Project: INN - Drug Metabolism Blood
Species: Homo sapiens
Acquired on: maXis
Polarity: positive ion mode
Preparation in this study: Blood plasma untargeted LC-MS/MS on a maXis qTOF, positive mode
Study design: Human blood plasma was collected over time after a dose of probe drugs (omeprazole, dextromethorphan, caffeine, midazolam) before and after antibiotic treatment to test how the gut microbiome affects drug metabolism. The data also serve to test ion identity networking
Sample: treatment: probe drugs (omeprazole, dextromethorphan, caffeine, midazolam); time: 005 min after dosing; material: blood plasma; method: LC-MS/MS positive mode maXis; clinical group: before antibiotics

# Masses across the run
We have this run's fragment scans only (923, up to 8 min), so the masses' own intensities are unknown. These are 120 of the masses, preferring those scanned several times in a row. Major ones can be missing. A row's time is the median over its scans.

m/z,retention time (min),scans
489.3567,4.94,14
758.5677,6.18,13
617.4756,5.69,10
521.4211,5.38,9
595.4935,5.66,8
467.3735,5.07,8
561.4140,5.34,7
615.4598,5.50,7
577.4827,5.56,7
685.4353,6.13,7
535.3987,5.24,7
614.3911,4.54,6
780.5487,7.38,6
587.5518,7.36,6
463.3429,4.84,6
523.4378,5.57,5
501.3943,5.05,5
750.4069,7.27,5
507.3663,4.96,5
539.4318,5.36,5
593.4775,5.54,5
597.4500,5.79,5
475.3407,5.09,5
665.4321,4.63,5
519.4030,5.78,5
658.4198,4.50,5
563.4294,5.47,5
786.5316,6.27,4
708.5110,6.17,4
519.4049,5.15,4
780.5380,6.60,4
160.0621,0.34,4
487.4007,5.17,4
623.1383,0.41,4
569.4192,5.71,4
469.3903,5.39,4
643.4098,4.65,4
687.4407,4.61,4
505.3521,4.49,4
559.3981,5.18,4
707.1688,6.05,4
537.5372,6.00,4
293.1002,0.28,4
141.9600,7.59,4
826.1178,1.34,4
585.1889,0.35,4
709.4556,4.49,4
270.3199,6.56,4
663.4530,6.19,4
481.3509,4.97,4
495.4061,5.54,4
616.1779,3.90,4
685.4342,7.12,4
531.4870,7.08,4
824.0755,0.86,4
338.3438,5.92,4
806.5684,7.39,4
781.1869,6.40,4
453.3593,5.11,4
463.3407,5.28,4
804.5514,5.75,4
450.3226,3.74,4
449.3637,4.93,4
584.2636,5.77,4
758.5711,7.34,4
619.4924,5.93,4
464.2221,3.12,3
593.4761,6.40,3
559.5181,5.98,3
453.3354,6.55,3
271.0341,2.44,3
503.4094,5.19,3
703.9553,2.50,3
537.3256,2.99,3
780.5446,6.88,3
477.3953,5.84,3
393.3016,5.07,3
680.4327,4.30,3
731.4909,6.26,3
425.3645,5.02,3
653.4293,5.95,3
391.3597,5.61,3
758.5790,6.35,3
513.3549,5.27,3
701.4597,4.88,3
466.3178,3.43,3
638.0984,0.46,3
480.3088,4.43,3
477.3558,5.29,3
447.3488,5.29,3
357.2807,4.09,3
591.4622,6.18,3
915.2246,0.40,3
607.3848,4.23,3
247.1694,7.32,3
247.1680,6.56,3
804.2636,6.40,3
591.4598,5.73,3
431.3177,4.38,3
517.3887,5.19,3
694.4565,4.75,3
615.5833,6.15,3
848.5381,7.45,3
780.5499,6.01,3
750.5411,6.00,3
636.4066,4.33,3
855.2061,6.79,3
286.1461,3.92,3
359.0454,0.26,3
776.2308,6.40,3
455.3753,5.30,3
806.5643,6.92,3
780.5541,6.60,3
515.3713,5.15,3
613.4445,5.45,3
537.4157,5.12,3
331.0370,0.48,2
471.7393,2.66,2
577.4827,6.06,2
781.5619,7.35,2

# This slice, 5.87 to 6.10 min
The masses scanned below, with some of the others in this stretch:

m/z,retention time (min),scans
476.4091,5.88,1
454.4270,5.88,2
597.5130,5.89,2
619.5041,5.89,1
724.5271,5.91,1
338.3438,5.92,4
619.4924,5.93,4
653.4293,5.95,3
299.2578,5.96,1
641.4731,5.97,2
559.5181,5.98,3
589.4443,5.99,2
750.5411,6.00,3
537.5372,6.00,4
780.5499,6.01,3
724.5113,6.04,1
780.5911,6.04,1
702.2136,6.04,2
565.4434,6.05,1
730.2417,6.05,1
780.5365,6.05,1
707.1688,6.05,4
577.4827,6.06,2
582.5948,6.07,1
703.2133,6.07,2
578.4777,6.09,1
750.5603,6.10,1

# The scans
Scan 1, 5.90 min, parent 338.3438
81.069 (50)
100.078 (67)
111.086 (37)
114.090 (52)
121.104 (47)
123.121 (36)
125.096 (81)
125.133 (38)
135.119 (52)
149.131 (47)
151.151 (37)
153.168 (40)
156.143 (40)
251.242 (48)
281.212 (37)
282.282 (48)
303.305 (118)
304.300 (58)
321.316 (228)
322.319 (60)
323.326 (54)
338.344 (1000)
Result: C22H44NO+; most likely C22H43NO as [M+H]+. No structure assigned.

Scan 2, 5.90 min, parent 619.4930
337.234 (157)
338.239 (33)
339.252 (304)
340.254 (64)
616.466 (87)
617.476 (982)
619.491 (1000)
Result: Tentative composition C36H68NaO6+. This ion alone may not settle the call.

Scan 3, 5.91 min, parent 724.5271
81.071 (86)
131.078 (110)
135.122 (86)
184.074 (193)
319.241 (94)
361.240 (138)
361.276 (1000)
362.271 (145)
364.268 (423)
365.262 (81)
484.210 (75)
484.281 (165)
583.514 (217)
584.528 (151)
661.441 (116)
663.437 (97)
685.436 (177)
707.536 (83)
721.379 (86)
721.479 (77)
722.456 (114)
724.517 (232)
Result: The ion is C41H75NO7P+. Confidence 0.96. Likely class: Glycerophospholipids.
Assigned peaks:
583.514 C39H67O3+
484.281 C25H43NO6P+
362.271 C22H36NO3+
361.276 C23H37O3+
81.071 C6H9+

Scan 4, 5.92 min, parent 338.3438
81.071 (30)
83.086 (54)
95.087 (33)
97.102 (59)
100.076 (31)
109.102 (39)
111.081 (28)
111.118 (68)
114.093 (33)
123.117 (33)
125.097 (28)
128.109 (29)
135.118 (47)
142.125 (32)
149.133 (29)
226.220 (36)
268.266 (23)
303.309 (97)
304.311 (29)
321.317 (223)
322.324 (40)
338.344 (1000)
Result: A weak lead: FA 22:1 amide, C22H43NO, [M+H]+. Confidence 0.70.
Assigned peaks:
338.344 precursor
321.317 C22H41O+ (NH3 lost)
268.266 C17H34NO+ (C5H10 lost)
149.133 C11H17+
135.118 C10H15+
125.097 C8H13O+
123.117 C9H15+
114.093 C6H12NO+
111.118 C8H15+
111.081 C7H11O+
109.102 C8H13+
100.076 C5H10NO+
97.102 C7H13+
95.087 C7H11+
83.086 C6H11+
81.071 C6H9+

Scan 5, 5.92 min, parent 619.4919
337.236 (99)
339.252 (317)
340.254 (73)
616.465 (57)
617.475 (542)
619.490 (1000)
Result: Tentative composition C36H68NaO6+. This ion alone may not settle the call.

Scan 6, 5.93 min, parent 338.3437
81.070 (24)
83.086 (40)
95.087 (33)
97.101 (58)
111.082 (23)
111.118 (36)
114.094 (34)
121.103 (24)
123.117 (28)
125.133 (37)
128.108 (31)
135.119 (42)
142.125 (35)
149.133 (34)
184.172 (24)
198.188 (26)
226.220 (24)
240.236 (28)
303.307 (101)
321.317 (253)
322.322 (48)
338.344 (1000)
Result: A weak lead: FA 22:1 amide, C22H43NO, [M+H]+. Confidence 0.51.
Assigned peaks:
338.344 precursor
321.317 C22H41O+ (NH3 lost)
303.307 C22H39+ (H2O + NH3 lost)
198.188 C12H24NO+
149.133 C11H17+
135.119 C10H15+
128.108 C7H14NO+
125.133 C9H17+
123.117 C9H15+
121.103 C9H13+
111.118 C8H15+
111.082 C7H11O+
97.101 C7H13+
95.087 C7H11+
83.086 C6H11+
81.070 C6H9+

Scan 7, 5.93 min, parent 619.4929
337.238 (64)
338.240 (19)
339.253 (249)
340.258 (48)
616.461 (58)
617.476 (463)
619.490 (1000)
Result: Tentative composition C36H68NaO6+. This ion alone may not settle the call.

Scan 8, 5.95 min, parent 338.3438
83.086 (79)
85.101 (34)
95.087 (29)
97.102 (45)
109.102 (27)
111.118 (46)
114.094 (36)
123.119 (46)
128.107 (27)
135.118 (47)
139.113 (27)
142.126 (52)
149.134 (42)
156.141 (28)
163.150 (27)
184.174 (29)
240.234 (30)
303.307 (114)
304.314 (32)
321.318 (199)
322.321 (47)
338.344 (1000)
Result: A weak lead: FA 22:1 amide, C22H43NO, [M+H]+. Confidence 0.50.
Assigned peaks:
338.344 precursor
321.318 C22H41O+ (NH3 lost)
303.307 C22H39+ (H2O + NH3 lost)
240.234 C15H30NO+ (C7H14 lost)
149.134 C11H17+
139.113 C9H15O+
135.118 C10H15+
128.107 C7H14NO+
111.118 C8H15+
109.102 C8H13+
97.102 C7H13+
95.087 C7H11+
85.101 C6H13+
83.086 C6H11+

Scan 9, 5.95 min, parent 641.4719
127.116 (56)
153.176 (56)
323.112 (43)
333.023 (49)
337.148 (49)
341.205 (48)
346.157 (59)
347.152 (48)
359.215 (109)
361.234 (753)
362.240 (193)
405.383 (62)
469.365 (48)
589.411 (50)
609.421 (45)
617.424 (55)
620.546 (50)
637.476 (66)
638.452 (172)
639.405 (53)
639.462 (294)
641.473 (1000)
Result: Tentative composition C40H65O6+. This scan alone may not settle the call.

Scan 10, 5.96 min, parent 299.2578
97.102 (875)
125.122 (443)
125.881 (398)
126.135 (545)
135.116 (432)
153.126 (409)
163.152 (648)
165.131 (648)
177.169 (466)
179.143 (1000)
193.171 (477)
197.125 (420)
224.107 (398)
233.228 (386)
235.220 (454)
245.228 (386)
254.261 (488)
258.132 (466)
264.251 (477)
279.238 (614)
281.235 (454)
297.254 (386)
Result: Tentative composition C18H35O3+. Much of the strong signal is not assigned to this ion.

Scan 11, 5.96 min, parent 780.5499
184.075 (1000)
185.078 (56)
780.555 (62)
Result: Probably PC 36:5, C44H78NO8P, as [M+H]+. This scan alone may not settle the call. Confidence 0.79.

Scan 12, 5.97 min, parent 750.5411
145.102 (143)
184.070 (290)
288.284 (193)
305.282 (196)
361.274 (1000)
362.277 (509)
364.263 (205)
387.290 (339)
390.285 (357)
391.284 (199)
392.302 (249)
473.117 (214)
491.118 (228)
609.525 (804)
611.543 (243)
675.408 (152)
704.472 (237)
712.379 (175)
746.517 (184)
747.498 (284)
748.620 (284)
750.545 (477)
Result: The ion is C43H77NO7P+. Confidence 0.91. Likely class: Glycerophospholipids.
Assigned peaks:
750.545 precursor
611.543 C41H71O3+
609.525 C41H69O3+
391.284 C24H39O4+
387.290 C25H39O3+
361.274 C23H37O3+
305.282 C21H37O+
145.102 C11H13+

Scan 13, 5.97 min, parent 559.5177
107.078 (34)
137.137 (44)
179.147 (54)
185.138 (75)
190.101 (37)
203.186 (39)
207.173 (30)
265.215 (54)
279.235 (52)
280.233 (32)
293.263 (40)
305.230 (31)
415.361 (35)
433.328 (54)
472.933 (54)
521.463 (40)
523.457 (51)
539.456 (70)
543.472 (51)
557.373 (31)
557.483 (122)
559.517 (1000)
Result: Tentative composition C34H68N2NaO2+. This ion alone may not settle the call.

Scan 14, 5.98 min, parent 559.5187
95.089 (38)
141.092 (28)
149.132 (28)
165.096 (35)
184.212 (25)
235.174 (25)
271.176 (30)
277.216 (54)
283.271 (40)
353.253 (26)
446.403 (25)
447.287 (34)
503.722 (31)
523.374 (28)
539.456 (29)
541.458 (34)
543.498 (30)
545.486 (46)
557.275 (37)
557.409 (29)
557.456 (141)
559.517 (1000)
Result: Tentative composition C34H68N2NaO2+. This ion alone may not settle the call.

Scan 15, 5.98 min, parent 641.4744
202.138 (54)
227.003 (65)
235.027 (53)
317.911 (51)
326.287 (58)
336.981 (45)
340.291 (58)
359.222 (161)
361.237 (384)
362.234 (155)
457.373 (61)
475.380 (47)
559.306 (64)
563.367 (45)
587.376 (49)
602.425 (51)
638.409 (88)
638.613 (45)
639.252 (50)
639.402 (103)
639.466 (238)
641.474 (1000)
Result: Tentative composition C40H65O6+. This scan alone may not settle the call.

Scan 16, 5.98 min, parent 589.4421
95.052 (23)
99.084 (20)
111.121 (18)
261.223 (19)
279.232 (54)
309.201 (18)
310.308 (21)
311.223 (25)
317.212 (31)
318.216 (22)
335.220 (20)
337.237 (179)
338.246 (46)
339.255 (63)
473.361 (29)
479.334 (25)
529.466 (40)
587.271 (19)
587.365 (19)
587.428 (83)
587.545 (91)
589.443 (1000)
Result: Tentative composition C34H62NaO6+. This ion alone may not settle the call. Confidence 0.72.
Assigned peaks:
589.443 precursor
473.361 C28H50NaO4+
339.255 C20H35O4+
309.201 C16H30NaO4+
261.223 C18H29O+

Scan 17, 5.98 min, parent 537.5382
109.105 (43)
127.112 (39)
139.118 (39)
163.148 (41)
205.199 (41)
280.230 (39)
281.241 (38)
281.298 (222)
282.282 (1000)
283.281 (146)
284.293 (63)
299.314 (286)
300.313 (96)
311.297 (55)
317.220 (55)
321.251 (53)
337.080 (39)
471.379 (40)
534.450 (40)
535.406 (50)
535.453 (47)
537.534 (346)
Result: Tentatively N-[2-(hexadecanoylamino)ethyl]hexadecanamide, CCCCCCCCCCCCCCCC(=O)NCCNC(=O)CCCCCCCCCCCCCCC or a related isomer (C34H68N2O2, [M+H]+). This scan alone may not settle the call. Confidence 0.63.
Assigned peaks:
537.534 precursor
311.297 C20H39O2+
284.293 C18H38NO+
282.282 C18H36NO+
281.298 C18H37N2+
163.148 C12H19+

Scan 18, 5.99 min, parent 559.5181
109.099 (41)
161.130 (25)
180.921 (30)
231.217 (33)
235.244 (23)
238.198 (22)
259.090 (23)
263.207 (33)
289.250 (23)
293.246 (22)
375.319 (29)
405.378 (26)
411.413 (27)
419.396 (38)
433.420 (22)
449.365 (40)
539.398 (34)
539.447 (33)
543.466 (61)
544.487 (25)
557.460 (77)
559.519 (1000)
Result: Appears at about the same time as scan 17, and together they fit one molecule, C34H68N2O2, as [M+H]+ there and [M+Na]+ here. So this ion is probably C34H68N2NaO2+.

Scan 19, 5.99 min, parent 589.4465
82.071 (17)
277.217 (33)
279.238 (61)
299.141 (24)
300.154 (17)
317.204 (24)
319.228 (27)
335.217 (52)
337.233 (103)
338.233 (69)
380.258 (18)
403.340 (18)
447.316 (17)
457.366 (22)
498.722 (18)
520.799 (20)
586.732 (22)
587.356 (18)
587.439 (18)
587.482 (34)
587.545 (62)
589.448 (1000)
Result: Tentative composition C34H62NaO6+. This ion alone may not settle the call.

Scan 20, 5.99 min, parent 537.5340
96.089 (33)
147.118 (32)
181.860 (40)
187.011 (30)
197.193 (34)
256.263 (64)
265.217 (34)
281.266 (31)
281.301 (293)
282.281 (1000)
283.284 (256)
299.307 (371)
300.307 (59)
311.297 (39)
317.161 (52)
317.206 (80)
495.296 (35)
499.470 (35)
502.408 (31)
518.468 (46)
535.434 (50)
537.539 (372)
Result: Tentatively N-[2-(hexadecanoylamino)ethyl]hexadecanamide, CCCCCCCCCCCCCCCC(=O)NCCNC(=O)CCCCCCCCCCCCCCC or a related isomer (C34H68N2O2, [M+H]+). This scan alone may not settle the call. Confidence 0.63.
Assigned peaks:
537.539 precursor
299.307 C18H39N2O+
282.281 C18H36NO+
256.263 C16H34NO+

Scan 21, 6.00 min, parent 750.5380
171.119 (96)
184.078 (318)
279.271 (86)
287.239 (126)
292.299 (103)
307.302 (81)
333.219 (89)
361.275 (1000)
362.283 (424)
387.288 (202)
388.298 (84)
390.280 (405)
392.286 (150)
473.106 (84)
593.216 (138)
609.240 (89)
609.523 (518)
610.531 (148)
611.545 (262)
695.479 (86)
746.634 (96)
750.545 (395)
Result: Tentative composition C43H77NO7P+. Confidence 0.84.
Assigned peaks:
750.545 precursor
610.531 C37H73NO3P+
387.288 C25H39O3+
361.275 C23H37O3+
307.302 C21H39O+
292.299 C20H38N+
287.239 C20H31O+
279.271 C19H35O+

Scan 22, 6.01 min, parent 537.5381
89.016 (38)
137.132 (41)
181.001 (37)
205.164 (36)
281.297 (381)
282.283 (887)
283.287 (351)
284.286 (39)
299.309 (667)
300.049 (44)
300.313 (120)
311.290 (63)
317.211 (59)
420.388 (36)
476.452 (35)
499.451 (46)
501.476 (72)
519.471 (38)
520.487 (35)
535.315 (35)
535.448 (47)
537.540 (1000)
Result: The ion is C34H69N2O2+. This scan alone may not settle the call. Confidence 0.98.
Assigned peaks:
537.540 precursor
299.309 C18H39N2O+
281.297 C18H37N2+
137.132 C10H17+

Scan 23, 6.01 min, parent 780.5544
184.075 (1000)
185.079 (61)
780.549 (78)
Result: Probably PC 36:5, C44H78NO8P, as [M+H]+. This scan alone may not settle the call. Confidence 0.85.

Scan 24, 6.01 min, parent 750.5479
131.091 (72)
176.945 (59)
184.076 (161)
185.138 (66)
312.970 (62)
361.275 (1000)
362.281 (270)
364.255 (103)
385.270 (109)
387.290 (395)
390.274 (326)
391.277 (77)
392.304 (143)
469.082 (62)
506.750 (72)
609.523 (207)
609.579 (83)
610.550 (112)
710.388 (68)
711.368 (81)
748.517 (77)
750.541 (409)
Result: The ion is C43H77NO7P+. Confidence 0.90.
Assigned peaks:
750.541 precursor
609.523 C41H69O3+
390.274 C20H41NO4P+
387.290 C25H39O3+
361.275 C23H37O3+
184.076 C12H10NO+

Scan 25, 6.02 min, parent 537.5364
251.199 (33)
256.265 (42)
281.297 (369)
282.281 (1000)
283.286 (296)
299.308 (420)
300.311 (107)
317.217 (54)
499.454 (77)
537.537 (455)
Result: Tentatively N-[2-(hexadecanoylamino)ethyl]hexadecanamide, CCCCCCCCCCCCCCCC(=O)NCCNC(=O)CCCCCCCCCCCCCCC or a related isomer (C34H68N2O2, [M+H]+). Confidence 0.65.
Assigned peaks:
537.537 precursor
299.308 C18H39N2O+
282.281 C18H36NO+
281.297 C18H37N2+
256.265 C16H34NO+

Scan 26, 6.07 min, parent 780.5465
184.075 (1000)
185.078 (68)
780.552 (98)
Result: A weak lead: PC 36:5, C44H78NO8P, [M+H]+. This scan alone may not settle the call. Confidence 0.63.

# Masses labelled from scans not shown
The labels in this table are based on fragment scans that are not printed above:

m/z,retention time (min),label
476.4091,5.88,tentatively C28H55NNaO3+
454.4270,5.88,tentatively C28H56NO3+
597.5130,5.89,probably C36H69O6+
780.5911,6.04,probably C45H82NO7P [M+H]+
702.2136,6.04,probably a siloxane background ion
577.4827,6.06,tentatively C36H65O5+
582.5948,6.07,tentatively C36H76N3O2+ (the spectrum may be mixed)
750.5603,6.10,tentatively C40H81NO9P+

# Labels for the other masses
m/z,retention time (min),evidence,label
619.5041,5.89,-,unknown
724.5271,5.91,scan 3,C41H75NO7P+
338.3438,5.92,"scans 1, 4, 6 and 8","tentatively FA 22:1 amide, C22H43NO [M+H]+, usually a lab contaminant"
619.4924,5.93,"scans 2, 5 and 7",tentatively C36H68NaO6+
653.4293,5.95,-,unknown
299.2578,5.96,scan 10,tentatively C18H35O3+ (the spectrum may be mixed)
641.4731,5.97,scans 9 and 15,tentatively C40H65O6+
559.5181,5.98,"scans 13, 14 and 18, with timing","probably [M+Na]+ of the molecule that gives 537.5372 (tentatively N-[2-(hexadecanoylamino)ethyl]hexadecanamide or an isomer), usually a lab contaminant"
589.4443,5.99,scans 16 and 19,tentatively C34H62NaO6+
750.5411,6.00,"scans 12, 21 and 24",C43H77NO7P+
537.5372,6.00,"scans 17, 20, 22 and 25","tentatively N-[2-(hexadecanoylamino)ethyl]hexadecanamide or an isomer, C34H68N2O2 [M+H]+, usually a lab contaminant"
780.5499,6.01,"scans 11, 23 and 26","likely PC 36:5, C44H78NO8P [M+H]+"
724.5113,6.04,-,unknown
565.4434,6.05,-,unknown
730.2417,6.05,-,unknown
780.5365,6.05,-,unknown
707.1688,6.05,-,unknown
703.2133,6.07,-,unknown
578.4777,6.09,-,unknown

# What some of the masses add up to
- At 6.00 min, 2 masses probably come from one molecule, tentatively N-[2-(hexadecanoylamino)ethyl]hexadecanamide or an isomer (C34H68N2O2), usually a lab contaminant: 537.5372 [M+H]+ and 559.5181 [M+Na]+.